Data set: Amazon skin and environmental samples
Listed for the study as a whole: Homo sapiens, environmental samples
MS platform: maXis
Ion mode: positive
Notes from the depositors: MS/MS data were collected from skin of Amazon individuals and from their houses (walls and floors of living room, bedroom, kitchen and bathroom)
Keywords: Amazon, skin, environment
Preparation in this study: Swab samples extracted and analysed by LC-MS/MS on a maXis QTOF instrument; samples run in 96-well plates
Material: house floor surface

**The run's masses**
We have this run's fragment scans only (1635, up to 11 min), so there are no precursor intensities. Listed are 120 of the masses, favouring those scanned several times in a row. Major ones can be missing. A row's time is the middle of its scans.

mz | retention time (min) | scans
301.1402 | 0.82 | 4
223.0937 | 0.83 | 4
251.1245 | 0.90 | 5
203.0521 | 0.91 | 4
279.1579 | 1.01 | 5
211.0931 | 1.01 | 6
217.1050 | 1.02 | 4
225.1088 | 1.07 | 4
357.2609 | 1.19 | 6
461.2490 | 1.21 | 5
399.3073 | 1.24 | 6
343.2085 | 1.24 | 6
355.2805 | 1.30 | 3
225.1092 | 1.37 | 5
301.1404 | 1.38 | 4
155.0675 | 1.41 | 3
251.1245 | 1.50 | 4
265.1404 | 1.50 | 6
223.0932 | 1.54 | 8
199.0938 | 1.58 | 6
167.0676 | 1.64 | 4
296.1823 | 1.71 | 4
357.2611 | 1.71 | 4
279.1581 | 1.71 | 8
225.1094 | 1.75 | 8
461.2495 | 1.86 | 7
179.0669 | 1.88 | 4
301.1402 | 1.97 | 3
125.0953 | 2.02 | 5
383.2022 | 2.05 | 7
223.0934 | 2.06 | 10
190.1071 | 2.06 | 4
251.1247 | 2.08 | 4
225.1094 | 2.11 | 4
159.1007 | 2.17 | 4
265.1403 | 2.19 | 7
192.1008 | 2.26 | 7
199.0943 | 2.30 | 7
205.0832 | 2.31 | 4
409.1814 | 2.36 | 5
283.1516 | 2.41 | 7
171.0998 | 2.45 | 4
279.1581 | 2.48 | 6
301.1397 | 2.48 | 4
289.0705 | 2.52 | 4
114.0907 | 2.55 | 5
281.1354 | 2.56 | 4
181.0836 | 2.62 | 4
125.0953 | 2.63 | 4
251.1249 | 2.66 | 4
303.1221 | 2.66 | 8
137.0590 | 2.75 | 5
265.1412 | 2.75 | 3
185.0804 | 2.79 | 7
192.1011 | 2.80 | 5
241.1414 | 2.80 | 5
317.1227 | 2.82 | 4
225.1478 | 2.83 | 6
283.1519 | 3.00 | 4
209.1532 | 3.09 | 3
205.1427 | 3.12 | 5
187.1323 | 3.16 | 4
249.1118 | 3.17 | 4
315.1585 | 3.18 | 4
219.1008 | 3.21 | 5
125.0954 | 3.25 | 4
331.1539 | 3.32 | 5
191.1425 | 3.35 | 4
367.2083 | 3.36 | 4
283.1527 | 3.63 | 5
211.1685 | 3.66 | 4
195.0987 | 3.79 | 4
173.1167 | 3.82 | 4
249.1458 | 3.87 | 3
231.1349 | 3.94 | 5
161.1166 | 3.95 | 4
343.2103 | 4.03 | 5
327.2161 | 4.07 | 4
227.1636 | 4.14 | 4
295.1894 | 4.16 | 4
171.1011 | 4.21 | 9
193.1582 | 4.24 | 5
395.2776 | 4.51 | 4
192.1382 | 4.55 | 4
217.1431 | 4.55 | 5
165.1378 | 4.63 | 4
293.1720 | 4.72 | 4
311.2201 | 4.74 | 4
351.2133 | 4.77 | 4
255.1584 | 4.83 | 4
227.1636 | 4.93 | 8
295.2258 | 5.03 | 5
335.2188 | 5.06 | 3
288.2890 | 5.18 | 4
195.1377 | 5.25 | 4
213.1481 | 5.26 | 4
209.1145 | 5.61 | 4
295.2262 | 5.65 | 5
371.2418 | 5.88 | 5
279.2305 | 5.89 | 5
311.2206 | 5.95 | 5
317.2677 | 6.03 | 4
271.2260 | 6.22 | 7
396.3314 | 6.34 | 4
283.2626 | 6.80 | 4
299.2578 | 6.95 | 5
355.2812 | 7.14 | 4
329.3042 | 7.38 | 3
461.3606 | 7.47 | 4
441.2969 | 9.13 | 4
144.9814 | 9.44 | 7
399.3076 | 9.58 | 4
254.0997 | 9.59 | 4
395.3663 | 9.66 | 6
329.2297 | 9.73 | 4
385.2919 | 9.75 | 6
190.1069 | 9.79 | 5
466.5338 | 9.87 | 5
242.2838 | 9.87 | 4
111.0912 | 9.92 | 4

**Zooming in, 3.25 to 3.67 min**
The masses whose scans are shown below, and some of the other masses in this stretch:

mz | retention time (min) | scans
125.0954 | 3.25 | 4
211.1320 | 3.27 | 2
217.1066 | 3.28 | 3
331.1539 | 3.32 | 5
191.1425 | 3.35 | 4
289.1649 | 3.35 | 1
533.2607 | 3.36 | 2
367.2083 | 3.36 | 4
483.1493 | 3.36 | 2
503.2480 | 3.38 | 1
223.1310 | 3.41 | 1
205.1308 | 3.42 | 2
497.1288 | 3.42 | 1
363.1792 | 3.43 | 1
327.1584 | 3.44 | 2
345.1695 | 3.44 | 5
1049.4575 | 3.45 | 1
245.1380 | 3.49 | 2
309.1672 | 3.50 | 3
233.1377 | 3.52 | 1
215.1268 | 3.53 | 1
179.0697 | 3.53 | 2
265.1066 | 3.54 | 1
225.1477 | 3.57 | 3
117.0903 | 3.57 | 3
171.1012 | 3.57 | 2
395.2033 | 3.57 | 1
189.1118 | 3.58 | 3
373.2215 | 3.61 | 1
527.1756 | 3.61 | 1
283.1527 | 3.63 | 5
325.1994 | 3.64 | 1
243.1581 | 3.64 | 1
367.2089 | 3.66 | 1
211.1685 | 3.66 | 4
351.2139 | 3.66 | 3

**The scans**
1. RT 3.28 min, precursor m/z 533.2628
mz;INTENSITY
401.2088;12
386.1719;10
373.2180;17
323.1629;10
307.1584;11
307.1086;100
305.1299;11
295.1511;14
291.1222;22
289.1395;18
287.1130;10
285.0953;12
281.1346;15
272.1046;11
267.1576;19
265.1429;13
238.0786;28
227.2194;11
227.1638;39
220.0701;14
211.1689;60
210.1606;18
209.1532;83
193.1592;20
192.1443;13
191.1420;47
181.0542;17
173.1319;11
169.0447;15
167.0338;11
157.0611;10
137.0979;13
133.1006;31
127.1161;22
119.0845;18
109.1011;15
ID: Likely formula C25H40O12 ([M+H]+, ion C25H41O12+). This scan alone may not settle the call.
Peak formulas, by exact mass:
  109.1011: C8H13+
  119.0845: C9H11+
  133.1006: C10H13+
  167.0338: C8H7O4+
  173.1319: C13H17+
  191.1420: C13H19O+
  193.1592: C13H21O+
  209.1532: C13H21O2+
  211.1689: C13H23O2+
  227.1638: C13H23O3+
  238.0786: C19H10+•
  265.1429: C15H21O4+
  267.1576: C15H23O4+
  272.1046: C16H16O4+•
  285.0953: C13H17O7+
  287.1130: C13H19O7+
  291.1222: C16H19O5+
  386.1719: C22H26O6+•

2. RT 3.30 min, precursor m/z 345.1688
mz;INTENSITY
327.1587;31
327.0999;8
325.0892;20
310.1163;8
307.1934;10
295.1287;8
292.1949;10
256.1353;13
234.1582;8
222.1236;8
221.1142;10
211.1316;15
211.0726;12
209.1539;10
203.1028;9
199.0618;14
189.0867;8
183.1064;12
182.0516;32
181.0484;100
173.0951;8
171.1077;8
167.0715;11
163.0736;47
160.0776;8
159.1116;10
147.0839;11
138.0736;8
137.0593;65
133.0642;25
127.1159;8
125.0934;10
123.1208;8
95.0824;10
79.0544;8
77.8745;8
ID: Ion formula probably C20H25O5+.
Peak formulas, by exact mass:
  79.0544: C6H7+
  133.0642: C9H9O+
  137.0593: C8H9O2+
  173.0951: C12H13O+ (loss of C8H12O4)
  181.0484: C9H9O4+ (loss of C11H16O)
  209.1539: C13H21O2+ (loss of C7H4O3)
  211.1316: C12H19O3+ (loss of C8H6O2)
  327.1587: C20H23O4+ (loss of H2O)
Ranked candidates for C20H24O5 [M+H]+:
  3,4-Divanillyltetrahydrofuran, COc1cc(CC2COCC2Cc2ccc(O)c(OC)c2)ccc1O: 0.10
  something else: 0.90

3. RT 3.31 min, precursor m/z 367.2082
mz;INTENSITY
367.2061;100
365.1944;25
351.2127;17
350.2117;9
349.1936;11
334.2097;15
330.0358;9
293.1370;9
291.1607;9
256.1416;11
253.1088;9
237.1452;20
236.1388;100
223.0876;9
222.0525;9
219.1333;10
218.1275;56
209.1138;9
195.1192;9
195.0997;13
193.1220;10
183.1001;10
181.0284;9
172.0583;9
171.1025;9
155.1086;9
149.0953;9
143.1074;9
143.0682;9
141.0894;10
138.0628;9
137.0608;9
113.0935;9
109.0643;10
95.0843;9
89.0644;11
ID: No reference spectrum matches. No formula scored well. By mass alone: 171.1025 C9H15O3+, 143.1074 C8H15O2+, 137.0608 C8H9O2+.

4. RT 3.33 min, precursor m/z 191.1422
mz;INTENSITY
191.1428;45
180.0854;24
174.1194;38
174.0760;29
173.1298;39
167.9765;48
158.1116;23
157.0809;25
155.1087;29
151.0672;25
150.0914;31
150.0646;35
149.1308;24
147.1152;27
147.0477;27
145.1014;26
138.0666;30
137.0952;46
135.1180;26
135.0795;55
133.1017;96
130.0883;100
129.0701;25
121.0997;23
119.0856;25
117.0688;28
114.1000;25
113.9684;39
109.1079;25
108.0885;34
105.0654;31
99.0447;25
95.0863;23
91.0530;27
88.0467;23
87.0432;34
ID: Ion formula C13H19O+; adduct and structure open. This scan alone may not settle the call. Much of the strong signal is not assigned to this ion.

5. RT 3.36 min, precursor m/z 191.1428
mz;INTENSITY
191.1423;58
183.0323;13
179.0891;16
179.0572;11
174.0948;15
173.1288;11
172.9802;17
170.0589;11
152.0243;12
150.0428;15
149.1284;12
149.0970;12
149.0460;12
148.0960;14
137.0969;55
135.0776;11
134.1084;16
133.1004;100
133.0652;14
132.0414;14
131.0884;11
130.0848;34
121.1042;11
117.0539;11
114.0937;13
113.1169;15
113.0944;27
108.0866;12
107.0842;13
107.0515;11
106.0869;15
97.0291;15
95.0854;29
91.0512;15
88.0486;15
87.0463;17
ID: Ion formula C13H19O+; adduct and structure open. Much of the strong signal is not assigned to this ion.

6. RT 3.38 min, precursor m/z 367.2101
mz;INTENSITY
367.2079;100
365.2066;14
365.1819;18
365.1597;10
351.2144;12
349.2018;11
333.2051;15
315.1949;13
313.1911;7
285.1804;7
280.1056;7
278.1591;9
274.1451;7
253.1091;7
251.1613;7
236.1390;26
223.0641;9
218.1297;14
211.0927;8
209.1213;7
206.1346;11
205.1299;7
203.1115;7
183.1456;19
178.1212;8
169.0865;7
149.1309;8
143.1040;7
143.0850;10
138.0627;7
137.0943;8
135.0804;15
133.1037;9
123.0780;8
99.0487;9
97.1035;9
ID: Ion formula probably C18H32NaO6+. Another ion of the same compound would help confirm this.

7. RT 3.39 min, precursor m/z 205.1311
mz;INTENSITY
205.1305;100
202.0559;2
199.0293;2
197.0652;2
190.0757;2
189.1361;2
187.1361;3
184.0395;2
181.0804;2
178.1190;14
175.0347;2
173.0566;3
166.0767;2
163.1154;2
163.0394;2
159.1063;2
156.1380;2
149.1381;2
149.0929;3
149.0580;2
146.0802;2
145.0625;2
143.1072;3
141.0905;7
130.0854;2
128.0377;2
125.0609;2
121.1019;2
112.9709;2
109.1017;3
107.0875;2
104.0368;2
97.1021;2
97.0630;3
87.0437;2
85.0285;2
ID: Ion formula probably C10H18N2NaO+. Another ion of the same compound would help confirm this.

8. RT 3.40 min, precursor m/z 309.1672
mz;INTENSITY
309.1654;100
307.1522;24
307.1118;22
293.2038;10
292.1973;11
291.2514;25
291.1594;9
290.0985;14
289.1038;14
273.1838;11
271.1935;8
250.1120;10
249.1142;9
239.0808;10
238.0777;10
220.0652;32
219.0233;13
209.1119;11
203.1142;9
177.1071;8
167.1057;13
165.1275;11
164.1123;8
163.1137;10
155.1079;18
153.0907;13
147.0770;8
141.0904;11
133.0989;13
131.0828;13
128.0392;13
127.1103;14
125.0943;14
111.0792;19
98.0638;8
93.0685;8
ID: Ion formula probably C15H26NaO5+. This scan alone may not settle the call.

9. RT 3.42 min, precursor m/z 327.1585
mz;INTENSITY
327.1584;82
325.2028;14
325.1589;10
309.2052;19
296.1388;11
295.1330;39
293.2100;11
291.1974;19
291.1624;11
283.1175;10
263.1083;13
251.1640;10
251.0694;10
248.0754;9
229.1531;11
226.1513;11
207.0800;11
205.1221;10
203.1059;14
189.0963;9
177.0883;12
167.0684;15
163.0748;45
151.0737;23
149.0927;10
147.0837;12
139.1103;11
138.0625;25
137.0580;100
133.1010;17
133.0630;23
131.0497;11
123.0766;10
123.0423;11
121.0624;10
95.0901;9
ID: Ion formula C20H23O4+; adduct and structure open. Much of the strong signal is not assigned to this ion.

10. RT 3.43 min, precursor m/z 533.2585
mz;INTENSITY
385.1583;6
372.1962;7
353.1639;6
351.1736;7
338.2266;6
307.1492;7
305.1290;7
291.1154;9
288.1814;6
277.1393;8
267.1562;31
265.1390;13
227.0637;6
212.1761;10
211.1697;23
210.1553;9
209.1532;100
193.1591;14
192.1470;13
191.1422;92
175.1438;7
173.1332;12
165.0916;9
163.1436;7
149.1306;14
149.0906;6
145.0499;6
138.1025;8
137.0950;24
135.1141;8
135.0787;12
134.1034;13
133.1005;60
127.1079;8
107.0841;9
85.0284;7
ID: Likely formula C25H40O12 ([M+H]+, ion C25H41O12+).
Peak formulas, by exact mass:
  85.0284: C4H5O2+
  133.1005: C10H13+
  145.0499: C6H9O4+
  165.0916: C10H13O2+
  173.1332: C13H17+
  191.1422: C13H19O+
  193.1591: C13H21O+
  209.1532: C13H21O2+
  211.1697: C13H23O2+
  291.1154: C23H15+

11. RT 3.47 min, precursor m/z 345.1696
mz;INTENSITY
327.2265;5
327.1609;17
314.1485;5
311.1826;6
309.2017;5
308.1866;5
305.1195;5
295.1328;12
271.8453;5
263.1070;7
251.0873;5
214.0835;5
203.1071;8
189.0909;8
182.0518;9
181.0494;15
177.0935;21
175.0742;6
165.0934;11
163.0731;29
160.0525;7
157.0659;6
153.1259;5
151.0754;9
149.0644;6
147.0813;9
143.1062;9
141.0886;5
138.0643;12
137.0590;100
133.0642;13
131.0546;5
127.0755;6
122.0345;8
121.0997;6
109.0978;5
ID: Tentatively Secoisolariciresinol, COc1cc(CC(CO)C(CO)Cc2ccc(O)c(OC)c2)ccc1O (C20H26O6, [M+H-H2O]+).
Peak formulas, by exact mass:
  127.0755: C7H11O2+
  133.0642: C9H9O+
  137.0590: C8H9O2+
  143.1062: C8H15O2+
  147.0813: C10H11O+ (loss of C10H14O4)
  151.0754: C9H11O2+ (loss of C11H14O3)
  175.0742: C11H11O2+ (loss of C9H14O3)
  181.0494: C9H9O4+ (loss of C11H16O)
  189.0909: C12H13O2+ (loss of C8H12O3)
  203.1071: C13H15O2+ (loss of C7H10O3)
  263.1070: C18H15O2+
  295.1328: C19H19O3+
  327.1609: C20H23O4+ (loss of H2O)
Ranked candidates:
  Secoisolariciresinol, COc1cc(CC(CO)C(CO)Cc2ccc(O)c(OC)c2)ccc1O as [M+H-H2O]+: 0.55
  3,4-Divanillyltetrahydrofuran, COc1cc(CC2COCC2Cc2ccc(O)c(OC)c2)ccc1O as [M+H]+: 0.20
  something else: 0.25

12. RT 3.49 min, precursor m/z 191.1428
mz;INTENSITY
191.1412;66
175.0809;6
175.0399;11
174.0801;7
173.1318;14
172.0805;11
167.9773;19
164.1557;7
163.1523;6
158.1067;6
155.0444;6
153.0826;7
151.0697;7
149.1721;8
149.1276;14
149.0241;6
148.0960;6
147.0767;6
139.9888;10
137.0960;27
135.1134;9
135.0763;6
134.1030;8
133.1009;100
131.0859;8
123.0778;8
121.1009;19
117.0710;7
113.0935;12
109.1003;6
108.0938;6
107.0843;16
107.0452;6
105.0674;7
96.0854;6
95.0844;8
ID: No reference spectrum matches. Tentative formulas, best first: C13H19O+, score 0.74. Under C13H19O+: fragments: 173.1318 C13H17+, 137.0960 C9H13O+, 133.1009 C10H13+, 131.0859 C10H11+, 121.1009 C9H13+, 109.1003 C8H13+. Losses from the precursor: H2O to 173.1318.

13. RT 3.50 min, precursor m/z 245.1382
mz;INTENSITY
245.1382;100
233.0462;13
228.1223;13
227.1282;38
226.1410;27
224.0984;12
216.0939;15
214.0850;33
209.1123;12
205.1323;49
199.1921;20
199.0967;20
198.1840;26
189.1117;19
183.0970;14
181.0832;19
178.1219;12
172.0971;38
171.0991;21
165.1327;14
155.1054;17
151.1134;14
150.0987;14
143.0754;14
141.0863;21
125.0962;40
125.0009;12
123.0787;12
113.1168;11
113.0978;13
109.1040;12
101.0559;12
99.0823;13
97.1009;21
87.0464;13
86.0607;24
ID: Ion formula probably C12H21O5+. This scan alone may not settle the call. Much of the strong signal is not assigned to this ion.

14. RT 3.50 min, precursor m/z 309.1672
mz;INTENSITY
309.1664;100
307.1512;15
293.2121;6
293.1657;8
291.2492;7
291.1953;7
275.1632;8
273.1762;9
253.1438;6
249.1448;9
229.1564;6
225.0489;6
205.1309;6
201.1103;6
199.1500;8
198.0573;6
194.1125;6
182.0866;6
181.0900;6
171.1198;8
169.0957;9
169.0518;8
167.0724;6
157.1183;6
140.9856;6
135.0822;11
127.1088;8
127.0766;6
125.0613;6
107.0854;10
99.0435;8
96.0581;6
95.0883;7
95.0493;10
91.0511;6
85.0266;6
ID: Ion formula probably C15H26NaO5+. This scan alone may not settle the call.

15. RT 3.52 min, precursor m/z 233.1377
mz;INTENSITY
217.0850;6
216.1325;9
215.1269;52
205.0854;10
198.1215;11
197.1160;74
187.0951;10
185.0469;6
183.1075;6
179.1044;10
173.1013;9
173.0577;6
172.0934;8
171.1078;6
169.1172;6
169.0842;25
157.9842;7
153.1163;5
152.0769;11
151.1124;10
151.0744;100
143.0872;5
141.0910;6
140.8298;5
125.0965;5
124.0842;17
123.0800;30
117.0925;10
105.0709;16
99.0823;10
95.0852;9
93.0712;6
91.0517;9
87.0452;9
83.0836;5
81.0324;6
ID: Likely formula C11H20O5 ([M+H]+, ion C11H21O5+). This scan alone may not settle the call.
Peak formulas, by exact mass:
  95.0852: C7H11+ (loss of C4H10O5)
  105.0709: C8H9+
  123.0800: C8H11O+
  125.0965: C8H13O+ (loss of C3H8O4)
  141.0910: C8H13O2+ (loss of C3H8O3)
  151.0744: C9H11O2+
  151.1124: C10H15O+
  197.1160: C11H17O3+ (loss of 2 H2O)
  215.1269: C11H19O4+ (loss of H2O)
Ranked candidates for C11H20O5 [M+H]+:
  9-(2-hydroxyethoxy)-9-oxononanoic acid, O=C(O)CCCCCCCC(=O)OCCO (in silico): 0.14
  something else: 0.86

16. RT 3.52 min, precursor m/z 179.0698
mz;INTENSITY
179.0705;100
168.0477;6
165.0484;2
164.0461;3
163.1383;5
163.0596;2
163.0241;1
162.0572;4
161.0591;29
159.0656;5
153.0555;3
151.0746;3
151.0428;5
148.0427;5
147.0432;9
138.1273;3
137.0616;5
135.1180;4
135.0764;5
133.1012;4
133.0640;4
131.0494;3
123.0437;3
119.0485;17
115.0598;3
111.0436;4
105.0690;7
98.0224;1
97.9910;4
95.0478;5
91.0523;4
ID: Likely formula C10H10O3 ([M+H]+, ion C10H11O3+).
Peak formulas, by exact mass:
  105.0690: C8H9+ (loss of C2H2O3)
  111.0436: C6H7O2+ (loss of C4H4O)
  119.0485: C8H7O+ (loss of C2H4O2)
  123.0437: C7H7O2+ (loss of C3H4O)
  131.0494: C9H7O+ (loss of CH4O2)
  133.0640: C9H9O+ (loss of CH2O2)
  147.0432: C9H7O2+ (loss of CH4O)
  151.0746: C9H11O2+ (loss of CO)
  153.0555: C8H9O3+ (loss of C2H2)
  161.0591: C10H9O2+ (loss of H2O)
  179.0705: C10H11O3+ (precursor)
Ranked candidates for C10H10O3 [M+H]+:
  3-(3-hydroxy-4-methoxyphenyl)prop-2-enal, COc1ccc(C=CC=O)cc1O: 0.18
  Coniferyl aldehyde, COc1cc(C=CC=O)ccc1O: 0.07
  3-(3-hydroxy-2-methoxyphenyl)prop-2-enal, COc1c(O)cccc1C=CC=O: 0.04
  something else: 0.71

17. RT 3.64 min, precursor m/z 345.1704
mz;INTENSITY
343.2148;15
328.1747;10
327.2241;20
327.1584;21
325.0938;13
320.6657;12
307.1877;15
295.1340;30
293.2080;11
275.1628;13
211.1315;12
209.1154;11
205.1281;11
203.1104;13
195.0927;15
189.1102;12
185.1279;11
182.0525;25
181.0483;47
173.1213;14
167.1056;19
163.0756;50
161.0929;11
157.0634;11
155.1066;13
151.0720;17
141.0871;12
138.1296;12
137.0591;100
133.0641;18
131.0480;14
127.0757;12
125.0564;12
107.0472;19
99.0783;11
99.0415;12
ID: Ion formula C20H25O5+; adduct and structure open.

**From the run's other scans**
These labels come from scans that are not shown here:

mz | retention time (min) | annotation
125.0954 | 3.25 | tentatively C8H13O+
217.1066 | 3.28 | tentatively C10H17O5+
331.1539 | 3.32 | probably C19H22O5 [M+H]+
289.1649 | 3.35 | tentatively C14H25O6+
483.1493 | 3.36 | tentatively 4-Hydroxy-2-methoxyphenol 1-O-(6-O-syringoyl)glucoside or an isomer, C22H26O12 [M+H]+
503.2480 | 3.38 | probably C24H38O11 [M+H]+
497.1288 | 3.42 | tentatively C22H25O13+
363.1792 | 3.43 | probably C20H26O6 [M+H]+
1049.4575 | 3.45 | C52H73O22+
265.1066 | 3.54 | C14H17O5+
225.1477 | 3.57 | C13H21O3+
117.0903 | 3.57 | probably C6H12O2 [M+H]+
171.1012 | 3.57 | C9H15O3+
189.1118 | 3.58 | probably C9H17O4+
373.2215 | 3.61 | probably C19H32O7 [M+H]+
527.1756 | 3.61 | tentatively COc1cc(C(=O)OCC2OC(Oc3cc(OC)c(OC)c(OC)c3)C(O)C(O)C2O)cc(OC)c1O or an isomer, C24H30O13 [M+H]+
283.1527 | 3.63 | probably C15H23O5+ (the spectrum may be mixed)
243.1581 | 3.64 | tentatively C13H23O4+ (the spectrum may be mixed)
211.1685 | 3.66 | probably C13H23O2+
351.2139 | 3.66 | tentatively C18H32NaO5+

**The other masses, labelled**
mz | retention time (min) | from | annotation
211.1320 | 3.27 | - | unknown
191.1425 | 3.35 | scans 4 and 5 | probably C13H19O+ (the spectrum may be mixed)
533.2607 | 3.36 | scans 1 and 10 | probably C25H40O12 [M+H]+
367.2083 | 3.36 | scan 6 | tentatively C18H32NaO6+
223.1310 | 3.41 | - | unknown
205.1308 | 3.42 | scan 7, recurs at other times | tentatively C10H18N2NaO+ (perhaps background, or a peak's tail)
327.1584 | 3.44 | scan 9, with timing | probably [M+H-2H2O]+ of the molecule that gives 345.1695 (tentatively Secoisolariciresinol)
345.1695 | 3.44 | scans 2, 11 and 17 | tentatively Secoisolariciresinol, C20H26O6 [M+H-H2O]+
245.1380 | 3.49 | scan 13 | tentatively C12H21O5+ (the spectrum may be mixed)
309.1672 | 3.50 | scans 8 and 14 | tentatively C15H26NaO5+
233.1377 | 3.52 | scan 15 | probably C11H20O5 [M+H]+
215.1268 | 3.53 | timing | probably [M+H-H2O]+ of the molecule that gives 233.1377 (C11H20O5)
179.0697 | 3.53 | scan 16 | probably C10H10O3 [M+H]+
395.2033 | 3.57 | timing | probably [M+Na]+ of the molecule that gives 373.2215 (C19H32O7)
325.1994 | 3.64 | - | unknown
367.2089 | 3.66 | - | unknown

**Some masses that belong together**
- At 3.44 min, 2 masses probably come from one molecule, tentatively Secoisolariciresinol (C20H26O6): 345.1695 [M+H-H2O]+ and 327.1584 [M+H-2H2O]+.
- At 3.52 min, 2 masses probably come from one molecule, C11H20O5: 233.1377 [M+H]+ and 215.1268 [M+H-H2O]+.
- At 3.61 min, 2 masses probably come from one molecule, C19H32O7: 373.2215 [M+H]+ and 395.2033 [M+Na]+.